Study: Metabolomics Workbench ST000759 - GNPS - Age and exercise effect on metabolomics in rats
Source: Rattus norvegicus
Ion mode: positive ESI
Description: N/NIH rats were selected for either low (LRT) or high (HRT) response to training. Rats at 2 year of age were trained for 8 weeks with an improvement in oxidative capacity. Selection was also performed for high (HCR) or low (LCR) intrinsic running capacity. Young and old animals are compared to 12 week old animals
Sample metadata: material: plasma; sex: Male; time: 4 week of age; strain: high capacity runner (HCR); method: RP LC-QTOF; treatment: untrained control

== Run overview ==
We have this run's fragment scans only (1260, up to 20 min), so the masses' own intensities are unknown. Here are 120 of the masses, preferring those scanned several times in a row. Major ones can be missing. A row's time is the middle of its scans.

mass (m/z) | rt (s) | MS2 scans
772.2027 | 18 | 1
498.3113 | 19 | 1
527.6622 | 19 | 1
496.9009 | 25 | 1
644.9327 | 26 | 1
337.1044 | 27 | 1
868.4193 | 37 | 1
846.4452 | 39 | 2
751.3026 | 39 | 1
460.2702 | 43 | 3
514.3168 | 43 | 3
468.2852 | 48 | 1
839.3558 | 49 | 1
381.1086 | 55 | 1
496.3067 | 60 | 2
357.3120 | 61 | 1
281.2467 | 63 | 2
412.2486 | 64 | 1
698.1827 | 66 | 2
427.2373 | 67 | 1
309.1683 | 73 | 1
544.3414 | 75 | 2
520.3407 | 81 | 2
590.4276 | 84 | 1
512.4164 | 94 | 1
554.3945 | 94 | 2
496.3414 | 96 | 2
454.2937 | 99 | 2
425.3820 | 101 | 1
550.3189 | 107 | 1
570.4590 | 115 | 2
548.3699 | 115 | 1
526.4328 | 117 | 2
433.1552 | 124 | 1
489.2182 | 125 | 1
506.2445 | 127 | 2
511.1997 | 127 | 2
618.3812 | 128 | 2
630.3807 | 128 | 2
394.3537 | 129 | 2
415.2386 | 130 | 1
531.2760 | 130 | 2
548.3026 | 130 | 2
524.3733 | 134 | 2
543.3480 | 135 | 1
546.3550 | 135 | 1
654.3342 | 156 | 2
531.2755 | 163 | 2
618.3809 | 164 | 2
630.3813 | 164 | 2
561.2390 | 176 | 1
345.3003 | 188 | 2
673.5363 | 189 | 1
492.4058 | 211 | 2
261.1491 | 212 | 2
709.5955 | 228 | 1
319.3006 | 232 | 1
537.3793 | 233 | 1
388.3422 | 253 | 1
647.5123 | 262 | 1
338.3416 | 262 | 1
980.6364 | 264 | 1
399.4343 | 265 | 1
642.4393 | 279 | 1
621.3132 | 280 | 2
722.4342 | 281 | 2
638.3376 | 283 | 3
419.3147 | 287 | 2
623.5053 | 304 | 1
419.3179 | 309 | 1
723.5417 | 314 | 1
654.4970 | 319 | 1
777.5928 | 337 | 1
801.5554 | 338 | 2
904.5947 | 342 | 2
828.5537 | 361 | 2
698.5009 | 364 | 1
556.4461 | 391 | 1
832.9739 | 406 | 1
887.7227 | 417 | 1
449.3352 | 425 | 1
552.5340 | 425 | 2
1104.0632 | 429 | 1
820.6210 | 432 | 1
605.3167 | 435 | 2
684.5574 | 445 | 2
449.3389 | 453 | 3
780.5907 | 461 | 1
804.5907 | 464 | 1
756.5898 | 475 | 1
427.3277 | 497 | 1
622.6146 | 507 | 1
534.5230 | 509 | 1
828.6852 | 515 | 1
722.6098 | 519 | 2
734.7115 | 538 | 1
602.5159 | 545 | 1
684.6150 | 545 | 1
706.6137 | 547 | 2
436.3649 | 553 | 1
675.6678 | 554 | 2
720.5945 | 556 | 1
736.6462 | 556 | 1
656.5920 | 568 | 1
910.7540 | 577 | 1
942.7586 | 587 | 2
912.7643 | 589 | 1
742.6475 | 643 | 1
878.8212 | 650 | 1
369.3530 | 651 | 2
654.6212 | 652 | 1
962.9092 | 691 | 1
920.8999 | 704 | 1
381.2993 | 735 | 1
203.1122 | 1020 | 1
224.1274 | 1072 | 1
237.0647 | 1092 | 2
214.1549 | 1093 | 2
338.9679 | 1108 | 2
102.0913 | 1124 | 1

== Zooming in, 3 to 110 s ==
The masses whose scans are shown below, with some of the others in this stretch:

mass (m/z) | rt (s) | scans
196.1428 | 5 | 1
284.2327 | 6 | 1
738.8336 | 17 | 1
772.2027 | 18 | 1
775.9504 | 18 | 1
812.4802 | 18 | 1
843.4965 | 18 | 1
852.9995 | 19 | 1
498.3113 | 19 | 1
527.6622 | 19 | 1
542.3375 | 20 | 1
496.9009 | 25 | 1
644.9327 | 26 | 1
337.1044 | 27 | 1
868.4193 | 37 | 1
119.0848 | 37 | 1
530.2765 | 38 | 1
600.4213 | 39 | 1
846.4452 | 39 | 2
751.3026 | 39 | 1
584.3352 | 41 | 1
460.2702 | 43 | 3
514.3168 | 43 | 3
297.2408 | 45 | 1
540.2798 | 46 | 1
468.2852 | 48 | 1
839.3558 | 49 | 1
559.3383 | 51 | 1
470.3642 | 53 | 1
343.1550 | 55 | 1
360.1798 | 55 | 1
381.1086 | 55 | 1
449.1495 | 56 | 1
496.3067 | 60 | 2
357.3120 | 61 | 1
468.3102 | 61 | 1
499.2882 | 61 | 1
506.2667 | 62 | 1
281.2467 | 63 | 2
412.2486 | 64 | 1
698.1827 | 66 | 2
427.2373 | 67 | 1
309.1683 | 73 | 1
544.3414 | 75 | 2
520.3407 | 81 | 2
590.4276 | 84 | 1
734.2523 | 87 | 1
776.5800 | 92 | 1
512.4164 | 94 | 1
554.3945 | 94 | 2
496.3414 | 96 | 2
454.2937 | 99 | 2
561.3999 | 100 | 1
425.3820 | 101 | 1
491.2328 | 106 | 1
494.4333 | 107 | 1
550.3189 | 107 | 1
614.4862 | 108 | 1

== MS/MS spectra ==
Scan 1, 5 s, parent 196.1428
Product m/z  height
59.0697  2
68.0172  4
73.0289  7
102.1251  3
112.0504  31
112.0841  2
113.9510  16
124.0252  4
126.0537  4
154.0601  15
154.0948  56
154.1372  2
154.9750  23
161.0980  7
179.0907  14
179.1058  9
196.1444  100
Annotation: Losses from the precursor: C3H6 to 154.0948. Formula: undetermined. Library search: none.

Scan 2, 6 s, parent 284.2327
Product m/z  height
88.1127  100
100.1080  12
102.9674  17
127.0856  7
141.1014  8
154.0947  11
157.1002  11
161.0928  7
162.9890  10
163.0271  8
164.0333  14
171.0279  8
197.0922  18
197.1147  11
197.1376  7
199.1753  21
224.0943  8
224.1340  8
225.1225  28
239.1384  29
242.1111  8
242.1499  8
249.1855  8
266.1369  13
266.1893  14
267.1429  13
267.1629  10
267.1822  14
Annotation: By mass alone: 88.1127 C5H14N+. Formula: undetermined. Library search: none.

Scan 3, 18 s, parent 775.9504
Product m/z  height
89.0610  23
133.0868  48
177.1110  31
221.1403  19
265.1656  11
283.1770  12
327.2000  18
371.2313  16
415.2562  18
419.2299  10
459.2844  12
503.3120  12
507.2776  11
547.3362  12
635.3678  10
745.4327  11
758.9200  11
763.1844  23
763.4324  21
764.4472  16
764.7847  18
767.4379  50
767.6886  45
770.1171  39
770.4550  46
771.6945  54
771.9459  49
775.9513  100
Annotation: Losses from the precursor: NH3 to 758.9200. By mass alone: 133.0868 C6H13O3+, 89.0610 C4H9O2+. Often a marker: 133.0868 (polyethylene glycol unit), 89.0610 (polyethylene glycol unit); isomers are possible. Formula: undetermined. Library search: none.

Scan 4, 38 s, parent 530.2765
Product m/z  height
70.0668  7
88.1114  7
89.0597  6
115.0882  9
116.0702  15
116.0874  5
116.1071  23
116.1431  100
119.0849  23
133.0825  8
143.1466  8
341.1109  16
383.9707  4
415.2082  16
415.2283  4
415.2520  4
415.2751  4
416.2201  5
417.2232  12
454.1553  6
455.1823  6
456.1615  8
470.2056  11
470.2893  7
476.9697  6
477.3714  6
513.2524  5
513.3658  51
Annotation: By mass alone: 116.1431 C7H18N+, 116.0702 C5H10NO2+, 89.0597 C4H9O2+, 88.1114 C5H14N+. Formula: undetermined. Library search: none.

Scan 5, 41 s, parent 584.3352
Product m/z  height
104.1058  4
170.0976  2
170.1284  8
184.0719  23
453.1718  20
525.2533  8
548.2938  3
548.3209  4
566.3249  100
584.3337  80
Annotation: A weak lead: LPC 22:6;O, C30H50NO8P, [M+H]+.
Annotated peaks:
- 566.3249 C30H49NO7P+ loss of H2O
- 584.3337 C30H51NO8P+ precursor

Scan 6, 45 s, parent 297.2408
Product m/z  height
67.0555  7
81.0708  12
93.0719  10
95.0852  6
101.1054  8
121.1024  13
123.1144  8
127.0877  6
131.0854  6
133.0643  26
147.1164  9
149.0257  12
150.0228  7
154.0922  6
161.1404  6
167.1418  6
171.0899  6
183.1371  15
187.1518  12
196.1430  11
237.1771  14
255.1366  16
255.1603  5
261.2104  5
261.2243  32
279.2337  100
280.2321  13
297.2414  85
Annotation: The ion is C18H33O3+. A better scan would help confirm this.
Annotated peaks:
- 67.0555 C5H7+
- 81.0708 C6H9+
- 95.0852 C7H11+
- 121.1024 C9H13+ loss of C9H20O3
- 131.0854 C10H11+
- 133.0643 C9H9O+
- 147.1164 C11H15+
- 183.1371 C11H19O2+ loss of C7H14O
- 279.2337 C18H31O2+ loss of H2O
- 297.2414 C18H33O3+ precursor

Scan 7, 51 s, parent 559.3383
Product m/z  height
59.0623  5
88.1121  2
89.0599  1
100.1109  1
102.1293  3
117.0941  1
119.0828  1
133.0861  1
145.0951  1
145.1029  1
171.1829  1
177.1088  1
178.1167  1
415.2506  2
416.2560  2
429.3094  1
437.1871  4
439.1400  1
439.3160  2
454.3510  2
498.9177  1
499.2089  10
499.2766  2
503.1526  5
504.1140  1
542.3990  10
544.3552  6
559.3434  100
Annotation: By mass alone: 89.0599 C4H9O2+, 88.1121 C5H14N+. Formula: undetermined. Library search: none.

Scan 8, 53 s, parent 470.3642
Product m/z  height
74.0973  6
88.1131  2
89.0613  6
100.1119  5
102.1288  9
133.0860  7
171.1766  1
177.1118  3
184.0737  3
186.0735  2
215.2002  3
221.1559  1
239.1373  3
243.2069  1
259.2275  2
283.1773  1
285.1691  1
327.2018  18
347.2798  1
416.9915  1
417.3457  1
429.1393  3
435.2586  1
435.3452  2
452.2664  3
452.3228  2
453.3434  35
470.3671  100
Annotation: By mass alone: 102.1288 C6H16N+, 100.1119 C6H14N+, 88.1131 C5H14N+, 74.0973 C4H12N+. Formula: undetermined. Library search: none.

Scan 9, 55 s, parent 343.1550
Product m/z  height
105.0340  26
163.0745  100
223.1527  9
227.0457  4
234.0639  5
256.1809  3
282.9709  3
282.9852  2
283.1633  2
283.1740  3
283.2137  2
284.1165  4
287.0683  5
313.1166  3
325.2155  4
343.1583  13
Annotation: Tentatively Di(propylene glycol) dibenzoate, CC(COCC(C)OC(=O)c1ccccc1)OC(=O)c1ccccc1 (C20H22O5, [M+H]+). A better scan would help confirm this.
Annotated peaks:
- 105.0340 C7H5O+
- 163.0745 C10H11O2+ loss of C10H12O3
- 343.1583 C20H23O5+ precursor
Ranked candidates for C20H22O5 [M+H]+:
- Di(propylene glycol) dibenzoate, CC(COCC(C)OC(=O)c1ccccc1)OC(=O)c1ccccc1 (0.56)
- 3-(3-benzoyloxypropoxy)propyl benzoate, O=C(OCCCOCCCOC(=O)c1ccccc1)c1ccccc1 (0.04)
- 2-(2-benzoyloxypropoxy)propyl benzoate, CC(COC(=O)c1ccccc1)OCC(C)OC(=O)c1ccccc1 (0.03)
- other (0.37)

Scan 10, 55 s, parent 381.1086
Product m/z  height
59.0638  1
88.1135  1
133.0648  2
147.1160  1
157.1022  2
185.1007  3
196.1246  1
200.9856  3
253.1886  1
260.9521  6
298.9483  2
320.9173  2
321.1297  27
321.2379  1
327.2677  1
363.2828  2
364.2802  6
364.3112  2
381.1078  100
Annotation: Comes out with scan 9, and the two masses fit one molecule, C20H22O5, as [M+H]+ there and [M+K]+ here. Going by this scan only: Candidate ion formulas, none certain: C15H20F3N2O4S+, score 0.93. Top candidate: [M+H]+ of C15H19F3N2O4S. Under C15H20F3N2O4S+: assigned product ions: 321.1297 C15H20F3O4+, 185.1007 C10H17OS+, 133.0648 C9H9O+. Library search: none.

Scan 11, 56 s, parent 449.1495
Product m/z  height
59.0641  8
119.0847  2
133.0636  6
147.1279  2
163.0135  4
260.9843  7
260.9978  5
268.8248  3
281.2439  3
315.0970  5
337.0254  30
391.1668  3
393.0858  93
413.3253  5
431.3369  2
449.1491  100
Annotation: Losses from the precursor: C4H8 to 393.0858. Candidate ion formulas, none certain: C20H25N4O6S+, score 0.16. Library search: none.

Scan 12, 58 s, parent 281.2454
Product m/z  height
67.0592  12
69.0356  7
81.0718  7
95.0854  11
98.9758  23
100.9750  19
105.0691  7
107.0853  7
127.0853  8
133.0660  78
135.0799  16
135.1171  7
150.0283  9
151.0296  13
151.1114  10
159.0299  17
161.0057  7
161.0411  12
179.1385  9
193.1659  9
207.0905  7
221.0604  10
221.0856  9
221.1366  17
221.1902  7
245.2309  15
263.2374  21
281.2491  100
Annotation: By mass alone: 107.0853 C8H11+, 95.0854 C7H11+. Formula: undetermined. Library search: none.

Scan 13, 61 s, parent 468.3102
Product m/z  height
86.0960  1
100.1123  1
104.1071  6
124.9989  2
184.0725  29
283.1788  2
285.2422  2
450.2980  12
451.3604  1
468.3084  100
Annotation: [M+H]+ of LPC 14:0, C22H46NO7P (rule-based lipid annotation).
Annotated peaks:
- 86.0960 C5H12N+
- 104.1071 C5H14NO+
- 124.9989 C2H6O4P+
- 184.0725 C5H15NO4P+
- 285.2422 C17H33O3+ loss of C5H14NO4P
- 450.2980 C22H45NO6P+ loss of H2O
- 468.3084 C22H47NO7P+ precursor

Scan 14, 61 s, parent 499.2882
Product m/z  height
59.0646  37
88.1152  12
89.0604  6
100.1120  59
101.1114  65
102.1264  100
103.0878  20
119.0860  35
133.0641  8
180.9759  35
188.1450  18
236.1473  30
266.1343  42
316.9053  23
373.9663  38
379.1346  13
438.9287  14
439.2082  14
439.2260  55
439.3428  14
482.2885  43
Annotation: By mass alone: 119.0860 C9H11+, 103.0878 C4H11N2O+, 100.1120 C6H14N+, 89.0604 C4H9O2+. Formula: undetermined. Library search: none.

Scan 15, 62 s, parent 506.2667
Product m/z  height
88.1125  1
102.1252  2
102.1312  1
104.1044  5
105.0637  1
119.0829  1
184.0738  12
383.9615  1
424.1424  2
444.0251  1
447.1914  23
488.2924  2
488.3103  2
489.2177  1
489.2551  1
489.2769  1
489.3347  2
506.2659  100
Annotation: Elutes with scan 13, and the two masses fit one molecule, C22H46NO7P, as [M+H]+ there and [M+K]+ here. Going by this scan only: Losses from the precursor: C3H9N to 447.1914. By mass alone: 88.1125 C5H14N+. Formula: undetermined. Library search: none.

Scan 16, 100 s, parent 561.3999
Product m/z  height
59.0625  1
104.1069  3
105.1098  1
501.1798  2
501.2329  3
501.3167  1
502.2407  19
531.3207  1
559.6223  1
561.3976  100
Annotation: Ion formula probably C28H58NaO9+. This ion alone may not settle the call.

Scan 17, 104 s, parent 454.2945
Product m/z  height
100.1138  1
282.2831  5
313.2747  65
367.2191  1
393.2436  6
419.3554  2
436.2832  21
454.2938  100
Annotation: Lipid: LPE 16:0 (C21H44NO7P, [M+H]+).
Annotated peaks:
- 313.2747 C19H37O3+ loss of C2H8NO4P
- 393.2436 C19H38O6P+ loss of C2H7NO
- 436.2832 C21H43NO6P+ loss of H2O
- 454.2938 C21H45NO7P+ precursor

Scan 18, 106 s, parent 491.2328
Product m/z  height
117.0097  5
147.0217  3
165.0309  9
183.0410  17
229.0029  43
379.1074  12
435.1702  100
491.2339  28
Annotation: Ion formula probably C23H41O7P2+. Class: Benzene and substituted derivatives.
Annotated peaks:
- 165.0309 C5H10O4P+
- 229.0029 C5H11O6P2+
- 379.1074 C15H25O7P2+ loss of C8H16
- 435.1702 C19H33O7P2+ loss of C4H8
- 491.2339 C23H41O7P2+ precursor

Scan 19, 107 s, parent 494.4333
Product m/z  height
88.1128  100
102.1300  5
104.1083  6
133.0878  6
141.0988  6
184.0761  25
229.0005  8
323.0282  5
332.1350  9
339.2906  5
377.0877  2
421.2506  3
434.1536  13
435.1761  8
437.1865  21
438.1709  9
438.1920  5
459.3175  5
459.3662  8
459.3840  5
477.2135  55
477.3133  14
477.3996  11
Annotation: By mass alone: 104.1083 C5H14NO+, 88.1128 C5H14N+. Formula: undetermined. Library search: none.

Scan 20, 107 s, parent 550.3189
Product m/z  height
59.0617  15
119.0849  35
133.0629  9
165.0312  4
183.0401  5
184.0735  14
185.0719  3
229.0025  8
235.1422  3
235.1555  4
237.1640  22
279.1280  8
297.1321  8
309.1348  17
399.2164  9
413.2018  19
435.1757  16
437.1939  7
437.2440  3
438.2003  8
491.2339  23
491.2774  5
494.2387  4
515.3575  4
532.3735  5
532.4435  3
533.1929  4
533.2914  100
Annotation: Losses from the precursor: NH3 to 533.2914. By mass alone: 59.0617 C2H7N2+. Candidate ion formulas, none certain: C23H42F2N7O6+, score 0.39. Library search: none.

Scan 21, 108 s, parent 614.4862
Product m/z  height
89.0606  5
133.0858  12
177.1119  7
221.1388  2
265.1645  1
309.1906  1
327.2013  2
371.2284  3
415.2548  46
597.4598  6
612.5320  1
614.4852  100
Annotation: Ion C31H68NO10+, likely [M+NH4]+ of C31H64O10; structure open.
Annotated peaks:
- 89.0606 C4H9O2+
- 133.0858 C6H13O3+
- 177.1119 C8H17O4+
- 221.1388 C10H21O5+
- 371.2284 C16H35O9+
- 415.2548 C18H39O10+ loss of C13H29N
- 597.4598 C31H65O10+ loss of NH3
- 614.4852 C31H68NO10+ precursor
Ranked candidates for C31H64O10 [M+NH4]+:
- CCCCCCCCCCCCCOCCOCCOCCOCCOCCOCCOCCOCCOCCO (0.05)
- CCCCCCCC(CCCCC)OCCOCCOCCOCCOCCOCCOCCOCCOCCO (0.05)
- CCCCCCCCCCCC(C)OCCOCCOCCOCCOCCOCCOCCOCCOCCO (in silico) (0.03)
- other (0.87)

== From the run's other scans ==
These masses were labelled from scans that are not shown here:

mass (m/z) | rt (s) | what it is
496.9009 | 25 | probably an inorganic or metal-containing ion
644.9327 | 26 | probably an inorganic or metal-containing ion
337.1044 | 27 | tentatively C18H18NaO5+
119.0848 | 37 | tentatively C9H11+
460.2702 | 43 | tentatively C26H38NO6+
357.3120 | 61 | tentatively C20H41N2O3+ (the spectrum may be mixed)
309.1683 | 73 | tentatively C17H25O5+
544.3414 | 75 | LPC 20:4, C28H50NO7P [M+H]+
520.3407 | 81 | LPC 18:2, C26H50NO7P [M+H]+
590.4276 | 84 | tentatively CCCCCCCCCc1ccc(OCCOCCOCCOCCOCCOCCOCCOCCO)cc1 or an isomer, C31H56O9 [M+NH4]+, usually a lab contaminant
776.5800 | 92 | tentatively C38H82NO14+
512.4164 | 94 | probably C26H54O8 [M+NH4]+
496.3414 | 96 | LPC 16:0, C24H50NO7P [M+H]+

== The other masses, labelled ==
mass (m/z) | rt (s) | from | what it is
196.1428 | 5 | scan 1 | unknown
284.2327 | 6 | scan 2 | unknown
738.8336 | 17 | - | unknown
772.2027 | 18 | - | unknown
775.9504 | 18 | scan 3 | unknown
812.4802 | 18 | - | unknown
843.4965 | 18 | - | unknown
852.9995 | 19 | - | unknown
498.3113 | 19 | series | probably a PEG-type polymer or detergent, one of a series with steps of C2H4O
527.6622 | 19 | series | probably a PEG-type polymer or detergent, one of a series with steps of C2H4O
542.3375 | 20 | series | probably a PEG-type polymer or detergent, one of a series with steps of C2H4O
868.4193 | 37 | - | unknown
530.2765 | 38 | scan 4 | unknown
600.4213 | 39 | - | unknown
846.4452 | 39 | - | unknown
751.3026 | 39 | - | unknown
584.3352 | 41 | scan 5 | tentatively LPC 22:6;O, C30H50NO8P [M+H]+
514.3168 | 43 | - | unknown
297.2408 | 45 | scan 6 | probably C18H33O3+
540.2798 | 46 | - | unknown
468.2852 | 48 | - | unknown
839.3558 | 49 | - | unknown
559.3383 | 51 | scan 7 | unknown
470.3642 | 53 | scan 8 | unknown
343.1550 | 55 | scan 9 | tentatively Di(propylene glycol) dibenzoate, C20H22O5 [M+H]+, usually a lab contaminant
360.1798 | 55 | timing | probably [M+NH4]+ of the molecule that gives 343.1550 (tentatively Di(propylene glycol) dibenzoate), usually a lab contaminant
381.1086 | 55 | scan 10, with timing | probably [M+K]+ of the molecule that gives 343.1550 (tentatively Di(propylene glycol) dibenzoate), usually a lab contaminant
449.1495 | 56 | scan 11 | unknown
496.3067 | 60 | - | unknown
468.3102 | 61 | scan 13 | LPC 14:0, C22H46NO7P [M+H]+
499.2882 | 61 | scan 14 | unknown
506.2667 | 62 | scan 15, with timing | probably [M+K]+ of the molecule that gives 468.3102 (LPC 14:0)
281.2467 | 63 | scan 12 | unknown
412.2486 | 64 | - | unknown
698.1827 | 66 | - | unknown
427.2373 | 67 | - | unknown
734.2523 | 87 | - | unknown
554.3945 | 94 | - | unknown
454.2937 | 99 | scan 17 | LPE 16:0, C21H44NO7P [M+H]+
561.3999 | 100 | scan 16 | tentatively C28H58NaO9+
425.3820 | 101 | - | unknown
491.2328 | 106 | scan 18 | tentatively C23H41O7P2+
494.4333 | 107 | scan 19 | unknown
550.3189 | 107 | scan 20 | unknown
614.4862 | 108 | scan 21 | probably C31H64O10 [M+NH4]+, in a PEG-type series, so probably a contaminant

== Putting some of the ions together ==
- At 55 s, 3 masses probably come from one molecule, tentatively Di(propylene glycol) dibenzoate (C20H22O5), usually a lab contaminant: 343.1550 [M+H]+, 360.1798 [M+NH4]+ and 381.1086 [M+K]+.
- At 61 s, 2 masses probably come from one molecule, LPC 14:0 (C22H46NO7P): 468.3102 [M+H]+ and 506.2667 [M+K]+.